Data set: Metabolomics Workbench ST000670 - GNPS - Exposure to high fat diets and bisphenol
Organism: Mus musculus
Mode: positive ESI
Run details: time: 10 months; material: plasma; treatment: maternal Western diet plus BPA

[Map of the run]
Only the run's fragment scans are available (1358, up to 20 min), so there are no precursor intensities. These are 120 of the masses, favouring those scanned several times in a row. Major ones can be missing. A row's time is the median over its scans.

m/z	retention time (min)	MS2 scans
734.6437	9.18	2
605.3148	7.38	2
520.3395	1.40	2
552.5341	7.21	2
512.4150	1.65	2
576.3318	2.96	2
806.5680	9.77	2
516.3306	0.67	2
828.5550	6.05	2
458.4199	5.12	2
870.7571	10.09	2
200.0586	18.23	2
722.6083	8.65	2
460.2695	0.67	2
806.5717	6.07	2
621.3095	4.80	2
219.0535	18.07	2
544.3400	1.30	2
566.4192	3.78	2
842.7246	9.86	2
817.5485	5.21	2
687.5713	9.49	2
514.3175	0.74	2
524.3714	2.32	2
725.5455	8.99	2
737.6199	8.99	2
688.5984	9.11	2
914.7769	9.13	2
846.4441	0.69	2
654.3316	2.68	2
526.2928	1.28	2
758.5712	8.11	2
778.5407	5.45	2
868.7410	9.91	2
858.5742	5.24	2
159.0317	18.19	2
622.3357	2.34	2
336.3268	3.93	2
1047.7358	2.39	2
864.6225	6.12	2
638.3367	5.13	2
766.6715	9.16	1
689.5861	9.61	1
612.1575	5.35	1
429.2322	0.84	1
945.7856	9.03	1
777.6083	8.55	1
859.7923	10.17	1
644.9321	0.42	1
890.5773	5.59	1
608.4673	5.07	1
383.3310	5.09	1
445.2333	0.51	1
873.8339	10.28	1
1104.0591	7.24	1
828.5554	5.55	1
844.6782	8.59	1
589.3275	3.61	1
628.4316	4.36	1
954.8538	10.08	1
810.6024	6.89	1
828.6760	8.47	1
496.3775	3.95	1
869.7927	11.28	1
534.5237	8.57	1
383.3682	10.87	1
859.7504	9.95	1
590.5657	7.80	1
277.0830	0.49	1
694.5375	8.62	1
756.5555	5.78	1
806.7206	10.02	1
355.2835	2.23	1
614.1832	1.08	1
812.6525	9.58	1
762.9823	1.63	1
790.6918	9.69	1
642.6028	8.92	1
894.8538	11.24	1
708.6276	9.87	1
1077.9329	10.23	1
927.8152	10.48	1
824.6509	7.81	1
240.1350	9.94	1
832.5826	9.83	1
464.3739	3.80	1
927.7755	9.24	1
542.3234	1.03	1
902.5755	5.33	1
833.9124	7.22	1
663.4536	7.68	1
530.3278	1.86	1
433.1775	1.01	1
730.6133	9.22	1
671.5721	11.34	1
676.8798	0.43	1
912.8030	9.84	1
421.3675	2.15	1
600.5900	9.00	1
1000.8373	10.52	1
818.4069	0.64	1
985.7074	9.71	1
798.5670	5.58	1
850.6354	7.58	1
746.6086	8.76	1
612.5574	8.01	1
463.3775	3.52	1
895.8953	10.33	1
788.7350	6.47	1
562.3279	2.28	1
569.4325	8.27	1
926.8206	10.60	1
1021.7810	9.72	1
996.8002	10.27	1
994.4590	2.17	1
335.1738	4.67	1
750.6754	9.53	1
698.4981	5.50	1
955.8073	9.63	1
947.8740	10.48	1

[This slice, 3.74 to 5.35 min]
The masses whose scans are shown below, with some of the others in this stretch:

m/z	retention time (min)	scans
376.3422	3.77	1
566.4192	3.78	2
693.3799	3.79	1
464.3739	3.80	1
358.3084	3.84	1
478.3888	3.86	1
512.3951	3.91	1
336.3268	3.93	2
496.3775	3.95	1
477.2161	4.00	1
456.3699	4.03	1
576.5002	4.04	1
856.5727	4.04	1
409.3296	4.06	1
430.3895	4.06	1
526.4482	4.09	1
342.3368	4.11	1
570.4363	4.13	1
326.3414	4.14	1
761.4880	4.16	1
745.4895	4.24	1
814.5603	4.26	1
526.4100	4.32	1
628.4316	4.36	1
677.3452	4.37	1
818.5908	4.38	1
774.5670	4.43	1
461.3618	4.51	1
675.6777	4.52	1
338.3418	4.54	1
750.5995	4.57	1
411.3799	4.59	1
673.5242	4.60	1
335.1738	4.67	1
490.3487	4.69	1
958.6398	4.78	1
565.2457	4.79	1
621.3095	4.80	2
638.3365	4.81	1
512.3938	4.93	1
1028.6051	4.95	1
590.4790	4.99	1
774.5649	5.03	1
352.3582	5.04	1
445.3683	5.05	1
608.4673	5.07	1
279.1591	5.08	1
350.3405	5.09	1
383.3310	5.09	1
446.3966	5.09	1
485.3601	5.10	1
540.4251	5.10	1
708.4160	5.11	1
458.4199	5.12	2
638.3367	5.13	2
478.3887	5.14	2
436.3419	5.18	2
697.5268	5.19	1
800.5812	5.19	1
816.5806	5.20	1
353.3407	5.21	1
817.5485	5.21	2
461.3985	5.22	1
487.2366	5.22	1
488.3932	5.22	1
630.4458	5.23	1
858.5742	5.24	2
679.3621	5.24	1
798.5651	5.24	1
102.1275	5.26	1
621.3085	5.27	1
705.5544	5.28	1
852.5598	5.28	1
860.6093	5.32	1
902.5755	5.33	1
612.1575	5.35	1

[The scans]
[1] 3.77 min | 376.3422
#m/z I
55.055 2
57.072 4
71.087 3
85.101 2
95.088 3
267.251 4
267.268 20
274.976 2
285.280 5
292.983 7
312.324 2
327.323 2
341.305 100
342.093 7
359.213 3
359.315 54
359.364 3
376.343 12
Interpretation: Likely formula C21H42O4 ([M+NH4]+, ion C21H46NO4+). (p = 0.98). Likely class: Glycerolipids.
Assigned peaks:
- 267.268 = C18H35O+
- 285.280 = C18H37O2+ (loss of C3H9NO2)
- 341.305 = C21H41O3+ (loss of H2O + NH3)
- 359.315 = C21H43O4+ (loss of NH3)
- 376.343 = C21H46NO4+ precursor

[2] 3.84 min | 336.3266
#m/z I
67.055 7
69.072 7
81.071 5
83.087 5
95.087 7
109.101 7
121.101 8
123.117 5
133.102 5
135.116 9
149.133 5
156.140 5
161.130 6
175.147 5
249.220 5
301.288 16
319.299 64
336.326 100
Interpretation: Composition C22H42NO+; not identified further. (p = 0.94).
Assigned peaks:
- 67.055 = C5H7+
- 81.071 = C6H9+
- 83.087 = C6H11+
- 95.087 = C7H11+
- 109.101 = C8H13+
- 121.101 = C9H13+
- 123.117 = C9H15+
- 133.102 = C10H13+
- 135.116 = C10H15+
- 149.133 = C11H17+
- 156.140 = C9H18NO+
- 175.147 = C13H19+
- 249.220 = C17H29O+ (loss of C5H13N)
- 301.288 = C22H37+ (loss of H2O + NH3)
- 319.299 = C22H39O+ (loss of NH3)
- 336.326 = C22H42NO+ precursor

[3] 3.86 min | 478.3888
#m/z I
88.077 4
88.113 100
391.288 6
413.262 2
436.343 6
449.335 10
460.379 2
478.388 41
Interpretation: Tentative composition C29H52NO4+. (p = 0.59).
Assigned peaks:
- 88.077 = C4H10NO+
- 88.113 = C5H14N+
- 391.288 = C24H39O4+ (loss of C5H13N)
- 436.343 = C26H46NO4+ (loss of C3H6)
- 478.388 = C29H52NO4+ precursor

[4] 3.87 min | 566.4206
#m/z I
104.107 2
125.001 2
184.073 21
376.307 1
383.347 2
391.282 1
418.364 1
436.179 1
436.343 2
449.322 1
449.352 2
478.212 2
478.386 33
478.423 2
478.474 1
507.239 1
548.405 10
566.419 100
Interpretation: Level 3: LPC 21:0 | C29H60NO7P | [M+H]+. The spectrum gives chain length, not branching or attachment site.
Assigned peaks:
- 104.107 = C5H14NO+
- 125.001 = C2H6O4P+
- 184.073 = C5H15NO4P+
- 436.343 = C26H46NO4+
- 449.322 = C27H46O3P+
- 548.405 = C29H59NO6P+ (loss of H2O)
- 566.419 = C29H61NO7P+ precursor

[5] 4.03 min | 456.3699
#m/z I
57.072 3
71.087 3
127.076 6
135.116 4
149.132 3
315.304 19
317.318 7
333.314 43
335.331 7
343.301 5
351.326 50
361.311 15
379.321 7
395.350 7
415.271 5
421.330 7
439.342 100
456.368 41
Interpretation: Composition C26H50NO5+; not identified further. (p = 0.99).
Assigned peaks:
- 127.076 = C7H11O2+
- 315.304 = C23H39+
- 317.318 = C23H41+
- 333.314 = C23H41O+
- 335.331 = C23H43O+
- 343.301 = C24H39O+
- 351.326 = C23H43O2+
- 361.311 = C24H41O2+
- 379.321 = C24H43O3+ (loss of C2H7NO2)
- 395.350 = C25H47O3+ (loss of CH3NO2)
- 421.330 = C26H45O4+ (loss of H2O + NH3)
- 439.342 = C26H47O5+ (loss of NH3)
- 456.368 = C26H50NO5+ precursor

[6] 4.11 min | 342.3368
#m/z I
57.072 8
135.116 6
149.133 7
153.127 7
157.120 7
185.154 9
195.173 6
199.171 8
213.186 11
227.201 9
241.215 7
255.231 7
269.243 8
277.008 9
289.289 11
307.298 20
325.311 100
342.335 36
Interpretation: Tentative composition C21H44NO2+. (p = 0.80).
Possible structures for C21H40O2 [M+NH4]+ (probability):
- 10-[(1R,2S)-2-octylcyclopropyl]decanoic acid, CCCCCCCCC1CC1CCCCCCCCCC(=O)O: 0.18
- none of these: 0.82
Assigned peaks:
- 135.116 = C10H15+
- 149.133 = C11H17+
- 153.127 = C10H17O+
- 185.154 = C11H21O2+
- 199.171 = C12H23O2+
- 213.186 = C13H25O2+
- 227.201 = C14H27O2+
- 241.215 = C15H29O2+
- 255.231 = C16H31O2+ (loss of C5H13N)
- 289.289 = C21H37+ (loss of 2 H2O + NH3)
- 307.298 = C21H39O+ (loss of H2O + NH3)
- 325.311 = C21H41O2+ (loss of NH3)
- 342.335 = C21H44NO2+ precursor

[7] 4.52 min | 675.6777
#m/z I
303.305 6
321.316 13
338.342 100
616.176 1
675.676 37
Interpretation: Composition C44H87N2O2+; not identified further. (p = 0.98). Likely class: Fatty Acyls.
Assigned peaks:
- 303.305 = C22H39+
- 321.316 = C22H41O+
- 338.342 = C22H44NO+
- 675.676 = C44H87N2O2+ precursor

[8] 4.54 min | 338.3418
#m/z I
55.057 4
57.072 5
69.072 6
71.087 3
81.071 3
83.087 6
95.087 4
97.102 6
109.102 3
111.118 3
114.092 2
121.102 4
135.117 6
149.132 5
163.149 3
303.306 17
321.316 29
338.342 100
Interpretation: Composition C22H44NO+; not identified further. (p = 0.97). Likely class: Fatty Acyls.
Assigned peaks:
- 81.071 = C6H9+
- 83.087 = C6H11+
- 95.087 = C7H11+
- 97.102 = C7H13+
- 109.102 = C8H13+
- 111.118 = C8H15+
- 114.092 = C6H12NO+
- 121.102 = C9H13+
- 135.117 = C10H15+
- 149.132 = C11H17+
- 163.149 = C12H19+
- 303.306 = C22H39+ (loss of H2O + NH3)
- 321.316 = C22H41O+ (loss of NH3)
- 338.342 = C22H44NO+ precursor

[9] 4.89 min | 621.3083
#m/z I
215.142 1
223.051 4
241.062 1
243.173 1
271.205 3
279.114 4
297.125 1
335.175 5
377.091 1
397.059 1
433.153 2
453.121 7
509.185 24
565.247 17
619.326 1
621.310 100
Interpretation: Likely formula C33H50O7P2 ([M+H]+, ion C33H51O7P2+). (p = 0.93). Likely class: Benzene and substituted derivatives.
Assigned peaks:
- 215.142 = C15H19O+
- 271.205 = C19H27O+
- 397.059 = C17H19O7P2+
- 433.153 = C19H31O7P2+
- 453.121 = C21H27O7P2+
- 509.185 = C25H35O7P2+
- 565.247 = C29H43O7P2+ (loss of C4H8)
- 621.310 = C33H51O7P2+ precursor

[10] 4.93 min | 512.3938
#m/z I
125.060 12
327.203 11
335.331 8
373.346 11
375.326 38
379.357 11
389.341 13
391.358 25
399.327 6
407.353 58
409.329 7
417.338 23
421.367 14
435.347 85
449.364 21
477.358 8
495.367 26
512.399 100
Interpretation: Likely formula C29H50O6 ([M+NH4]+, ion C29H54NO6+). (p = 0.95).
Assigned peaks:
- 125.060 = C7H9O2+
- 335.331 = C23H43O+
- 373.346 = C26H45O+
- 375.326 = C25H43O2+
- 379.357 = C25H47O2+
- 389.341 = C26H45O2+
- 391.358 = C26H47O2+
- 399.327 = C27H43O2+
- 407.353 = C26H47O3+
- 409.329 = C25H45O4+
- 417.338 = C27H45O3+
- 421.367 = C27H49O3+ (loss of C2H5NO3)
- 435.347 = C27H47O4+ (loss of C2H7NO2)
- 449.364 = C28H49O4+ (loss of CH5NO2)
- 477.358 = C29H49O5+ (loss of H2O + NH3)
- 495.367 = C29H51O6+ (loss of NH3)
- 512.399 = C29H54NO6+ precursor

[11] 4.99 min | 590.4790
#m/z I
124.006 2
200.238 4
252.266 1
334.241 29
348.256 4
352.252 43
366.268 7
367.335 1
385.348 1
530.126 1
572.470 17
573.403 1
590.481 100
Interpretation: Likely formula C33H67NO5S ([M+H]+, ion C33H68NO5S+). (p = 0.97). Likely class: Fatty Acyls.
Possible structures for C33H67NO5S [M+H]+ (probability):
- 2-(hexadecanoylamino)-3-hydroxyheptadecane-1-sulfonic acid, CCCCCCCCCCCCCCCC(=O)NC(CS(=O)(=O)O)C(O)CCCCCCCCCCCCCC: 0.46
- CC(C)CCCCCCCCCCCCC(=O)NC(CS(=O)(=O)O)C(O)CCCCCCCCCCCC(C)C (in silico): 0.04
- none of these: 0.50
Assigned peaks:
- 124.006 = C2H6NO3S+
- 200.238 = C13H30N+
- 334.241 = C17H36NO3S+
- 348.256 = C18H38NO3S+
- 352.252 = C17H38NO4S+
- 366.268 = C18H40NO4S+
- 572.470 = C33H66NO4S+ (loss of H2O)
- 590.481 = C33H68NO5S+ precursor

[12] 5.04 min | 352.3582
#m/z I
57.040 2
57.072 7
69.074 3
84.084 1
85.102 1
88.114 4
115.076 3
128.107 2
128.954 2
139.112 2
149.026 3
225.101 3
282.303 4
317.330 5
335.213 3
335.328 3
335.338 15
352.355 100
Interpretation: Tentative composition C23H46NO+. This scan alone may not settle the call.

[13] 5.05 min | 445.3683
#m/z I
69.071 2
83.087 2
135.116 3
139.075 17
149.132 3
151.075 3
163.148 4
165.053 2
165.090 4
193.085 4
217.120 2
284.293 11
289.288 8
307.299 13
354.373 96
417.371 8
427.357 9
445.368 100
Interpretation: Composition C29H49O3+; not identified further. This scan alone may not settle the call.

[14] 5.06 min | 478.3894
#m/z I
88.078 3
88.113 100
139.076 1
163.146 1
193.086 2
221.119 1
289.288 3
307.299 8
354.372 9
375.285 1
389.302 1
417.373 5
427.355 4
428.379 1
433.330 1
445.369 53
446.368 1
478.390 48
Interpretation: Tentative composition C29H52NO4+. (p = 0.55).
Assigned peaks:
- 88.113 = C5H14N+
- 307.299 = C21H39O+
- 354.372 = C23H48NO+
- 417.373 = C28H49O2+ (loss of CH3NO2)
- 478.390 = C29H52NO4+ precursor

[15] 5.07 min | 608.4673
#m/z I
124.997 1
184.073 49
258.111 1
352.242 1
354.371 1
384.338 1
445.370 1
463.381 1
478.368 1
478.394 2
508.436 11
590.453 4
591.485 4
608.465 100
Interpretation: Tentatively the lipid LPC 24:0 (C32H66NO7P, [M+H]+). This scan alone may not settle the call. (p = 0.53).
Assigned peaks:
- 184.073 = C5H15NO4P+
- 508.436 = C31H58NO4+
- 590.453 = C32H65NO6P+ (loss of H2O)
- 608.465 = C32H67NO7P+ precursor

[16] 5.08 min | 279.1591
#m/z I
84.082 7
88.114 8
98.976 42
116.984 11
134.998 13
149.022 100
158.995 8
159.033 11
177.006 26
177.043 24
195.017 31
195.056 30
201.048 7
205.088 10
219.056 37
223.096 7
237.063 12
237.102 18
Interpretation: Composition C16H23O4+; not identified further. May be an in-source fragment. Much of the strong signal is not assigned to this ion.

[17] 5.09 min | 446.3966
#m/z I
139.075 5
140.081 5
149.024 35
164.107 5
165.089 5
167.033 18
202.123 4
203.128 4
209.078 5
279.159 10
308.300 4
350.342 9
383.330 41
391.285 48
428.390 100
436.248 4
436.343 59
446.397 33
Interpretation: Tentative composition C29H52NO2+. This scan alone may not settle the call.

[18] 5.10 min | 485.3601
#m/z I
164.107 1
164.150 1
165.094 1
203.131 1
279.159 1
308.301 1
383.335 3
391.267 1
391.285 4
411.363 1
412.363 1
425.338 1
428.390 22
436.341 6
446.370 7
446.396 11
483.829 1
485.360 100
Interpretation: Tentative composition C29H50NaO4+. This ion alone may not settle the call.

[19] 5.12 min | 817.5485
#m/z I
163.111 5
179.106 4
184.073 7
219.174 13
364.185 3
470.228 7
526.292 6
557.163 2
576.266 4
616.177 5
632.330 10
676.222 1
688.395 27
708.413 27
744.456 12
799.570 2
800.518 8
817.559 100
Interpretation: Tentative composition C48H73N4O7+. This scan alone may not settle the call. (p = 0.67).
Assigned peaks:
- 179.106 = C11H15O2+
- 219.174 = C15H23O+
- 364.185 = C18H26N3O5+
- 470.228 = C25H32N3O6+
- 576.266 = C32H38N3O7+
- 632.330 = C36H46N3O7+
- 688.395 = C40H54N3O7+
- 744.456 = C44H62N3O7+ (loss of C4H11N)
- 800.518 = C48H70N3O7+ (loss of NH3)

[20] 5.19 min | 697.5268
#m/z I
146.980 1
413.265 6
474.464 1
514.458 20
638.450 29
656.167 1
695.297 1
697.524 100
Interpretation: Lipid SM 32:1;O2 (C37H75N2O6P, [M+Na]+); chains and positions are not fixed. (p = 0.95).
Assigned peaks:
- 638.450 = C34H66NNaO6P+ (loss of C3H9N)
- 697.524 = C37H75N2NaO6P+ precursor

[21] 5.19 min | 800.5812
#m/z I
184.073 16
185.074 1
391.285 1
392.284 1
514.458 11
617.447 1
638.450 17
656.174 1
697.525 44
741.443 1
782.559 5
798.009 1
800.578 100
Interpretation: Tentative composition C44H83NO9P+. This scan alone may not settle the call.

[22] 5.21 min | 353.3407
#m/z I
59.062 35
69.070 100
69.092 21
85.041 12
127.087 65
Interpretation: Small ions: 85.041 C3H5N2O+, 69.070 C5H9+. No confident formula. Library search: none.

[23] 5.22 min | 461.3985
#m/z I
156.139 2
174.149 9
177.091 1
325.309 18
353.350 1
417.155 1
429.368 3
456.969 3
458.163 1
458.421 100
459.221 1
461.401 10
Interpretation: Tentative composition C30H53O3+. This scan alone may not settle the call. Much of the strong signal is not assigned to this ion.

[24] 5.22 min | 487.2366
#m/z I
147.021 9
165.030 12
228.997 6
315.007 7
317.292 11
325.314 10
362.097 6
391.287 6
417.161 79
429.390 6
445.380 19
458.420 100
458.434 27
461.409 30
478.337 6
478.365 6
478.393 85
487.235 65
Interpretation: Tentative composition C24H41O6P2+. This scan alone may not settle the call. Much of the strong signal is not assigned to this ion.

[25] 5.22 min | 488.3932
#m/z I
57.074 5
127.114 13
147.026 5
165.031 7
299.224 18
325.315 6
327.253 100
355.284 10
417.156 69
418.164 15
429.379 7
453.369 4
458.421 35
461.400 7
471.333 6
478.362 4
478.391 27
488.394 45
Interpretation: Tentative composition C27H54NO6+.

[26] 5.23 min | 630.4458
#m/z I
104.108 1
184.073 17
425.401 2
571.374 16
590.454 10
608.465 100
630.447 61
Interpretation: Tentative composition C32H66NNaO7P+.

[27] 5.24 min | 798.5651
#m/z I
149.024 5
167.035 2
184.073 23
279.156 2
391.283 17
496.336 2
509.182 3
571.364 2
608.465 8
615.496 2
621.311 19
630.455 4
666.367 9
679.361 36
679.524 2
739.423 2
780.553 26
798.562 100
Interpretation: Tentative composition C44H81NO9P+. (p = 0.74). Likely class: Glycerophospholipids.
Assigned peaks:
- 149.024 = C8H5O3+
- 167.035 = C8H7O4+
- 184.073 = C5H15NO4P+
- 391.283 = C24H39O4+
- 496.336 = C24H51NO7P+
- 608.465 = C32H67NO7P+
- 679.524 = C37H76O8P+
- 780.553 = C44H79NO8P+ (loss of H2O)
- 798.562 = C44H81NO9P+ precursor

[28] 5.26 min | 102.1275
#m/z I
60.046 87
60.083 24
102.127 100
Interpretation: Tentative composition C6H16N+.

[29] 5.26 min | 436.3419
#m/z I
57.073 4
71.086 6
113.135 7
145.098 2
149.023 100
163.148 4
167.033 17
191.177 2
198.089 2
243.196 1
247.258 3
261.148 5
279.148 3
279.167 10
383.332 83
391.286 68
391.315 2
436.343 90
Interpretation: Tentative composition C26H46NO4+. (p = 0.51).
Assigned peaks:
- 71.086 = C5H11+
- 149.023 = C8H5O3+
- 167.033 = C8H7O4+
- 391.286 = C24H39O4+ (loss of C2H7N)
- 436.343 = C26H46NO4+ precursor

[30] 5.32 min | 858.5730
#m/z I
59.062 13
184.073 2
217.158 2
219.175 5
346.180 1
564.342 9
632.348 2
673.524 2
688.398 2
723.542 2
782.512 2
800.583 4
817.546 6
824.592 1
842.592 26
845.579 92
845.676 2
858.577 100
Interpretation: Tentative composition C50H76N5O7+. This ion alone may not settle the call. Much of the strong signal is not assigned to this ion.

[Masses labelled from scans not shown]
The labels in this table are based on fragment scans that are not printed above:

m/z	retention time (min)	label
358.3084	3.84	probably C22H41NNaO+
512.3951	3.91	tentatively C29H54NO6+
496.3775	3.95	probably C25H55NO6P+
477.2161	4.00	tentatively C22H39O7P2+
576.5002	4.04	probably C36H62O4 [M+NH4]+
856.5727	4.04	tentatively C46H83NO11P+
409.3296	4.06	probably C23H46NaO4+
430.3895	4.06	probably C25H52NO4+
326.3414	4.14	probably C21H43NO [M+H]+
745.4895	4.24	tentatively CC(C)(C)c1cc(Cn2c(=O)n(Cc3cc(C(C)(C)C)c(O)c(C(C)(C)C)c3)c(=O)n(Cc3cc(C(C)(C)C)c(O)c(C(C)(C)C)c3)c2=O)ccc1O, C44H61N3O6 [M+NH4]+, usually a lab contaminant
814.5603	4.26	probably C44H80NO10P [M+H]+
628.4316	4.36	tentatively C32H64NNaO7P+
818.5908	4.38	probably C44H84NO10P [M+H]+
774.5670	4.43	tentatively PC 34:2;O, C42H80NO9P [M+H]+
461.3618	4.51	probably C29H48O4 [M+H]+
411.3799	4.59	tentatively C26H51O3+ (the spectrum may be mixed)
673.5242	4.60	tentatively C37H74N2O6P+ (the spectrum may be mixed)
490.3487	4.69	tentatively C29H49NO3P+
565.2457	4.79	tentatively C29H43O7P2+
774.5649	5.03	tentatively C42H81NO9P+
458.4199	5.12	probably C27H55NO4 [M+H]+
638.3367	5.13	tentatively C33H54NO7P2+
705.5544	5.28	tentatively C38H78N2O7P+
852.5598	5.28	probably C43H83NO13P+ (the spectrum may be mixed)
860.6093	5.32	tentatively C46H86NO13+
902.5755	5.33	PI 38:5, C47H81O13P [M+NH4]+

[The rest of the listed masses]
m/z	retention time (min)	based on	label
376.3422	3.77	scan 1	probably C21H42O4 [M+NH4]+
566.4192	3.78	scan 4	LPC 21:0, C29H60NO7P [M+H]+
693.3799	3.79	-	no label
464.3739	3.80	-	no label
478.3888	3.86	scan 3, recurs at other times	tentatively C29H52NO4+ (perhaps background, or a peak's tail)
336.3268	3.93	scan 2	C22H42NO+
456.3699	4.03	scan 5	C26H50NO5+
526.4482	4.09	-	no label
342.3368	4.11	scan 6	tentatively C21H44NO2+
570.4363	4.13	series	likely an ethoxylated polymer, one of a series 44.026 Da apart in neutral mass
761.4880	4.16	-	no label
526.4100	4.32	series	likely an ethoxylated polymer, one of a series 44.026 Da apart in neutral mass
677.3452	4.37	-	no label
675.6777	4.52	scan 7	C44H87N2O2+
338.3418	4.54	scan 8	C22H44NO+
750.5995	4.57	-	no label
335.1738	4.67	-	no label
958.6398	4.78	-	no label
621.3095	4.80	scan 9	probably C33H50O7P2 [M+H]+
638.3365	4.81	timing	probably [M+NH4]+ of the molecule that gives 621.3095 (C33H50O7P2)
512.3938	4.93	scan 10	probably C29H50O6 [M+NH4]+
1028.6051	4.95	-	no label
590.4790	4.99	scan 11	probably C33H67NO5S [M+H]+
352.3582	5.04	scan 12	tentatively C23H46NO+
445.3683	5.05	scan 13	probably C29H49O3+
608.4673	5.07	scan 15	tentatively LPC 24:0, C32H66NO7P [M+H]+
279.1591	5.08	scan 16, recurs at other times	probably C16H23O4+ (the spectrum may be mixed) (perhaps background, or a peak's tail)
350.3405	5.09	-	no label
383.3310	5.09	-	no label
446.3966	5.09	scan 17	tentatively C29H52NO2+
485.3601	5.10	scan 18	tentatively C29H50NaO4+
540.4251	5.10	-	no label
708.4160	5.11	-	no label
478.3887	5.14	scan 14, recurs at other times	tentatively C29H52NO4+ (perhaps background, or a peak's tail)
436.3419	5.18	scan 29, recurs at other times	tentatively C26H46NO4+ (perhaps background, or a peak's tail)
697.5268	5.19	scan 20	SM 32:1;O2, C37H75N2O6P [M+Na]+
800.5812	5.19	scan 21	tentatively C44H83NO9P+
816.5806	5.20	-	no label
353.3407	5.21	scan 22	no label
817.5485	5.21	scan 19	tentatively C48H73N4O7+
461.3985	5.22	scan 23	tentatively C30H53O3+ (the spectrum may be mixed)
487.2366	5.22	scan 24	tentatively C24H41O6P2+ (the spectrum may be mixed)
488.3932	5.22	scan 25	tentatively C27H54NO6+
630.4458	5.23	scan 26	tentatively C32H66NNaO7P+
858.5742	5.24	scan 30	tentatively C50H76N5O7+ (the spectrum may be mixed)
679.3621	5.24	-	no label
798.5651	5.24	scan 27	tentatively C44H81NO9P+
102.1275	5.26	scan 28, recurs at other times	tentatively C6H16N+ (perhaps background, or a peak's tail)
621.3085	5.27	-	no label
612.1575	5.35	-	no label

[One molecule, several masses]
- At 4.80 min, 2 masses probably come from one molecule, C33H50O7P2: 621.3095 [M+H]+ and 638.3365 [M+NH4]+.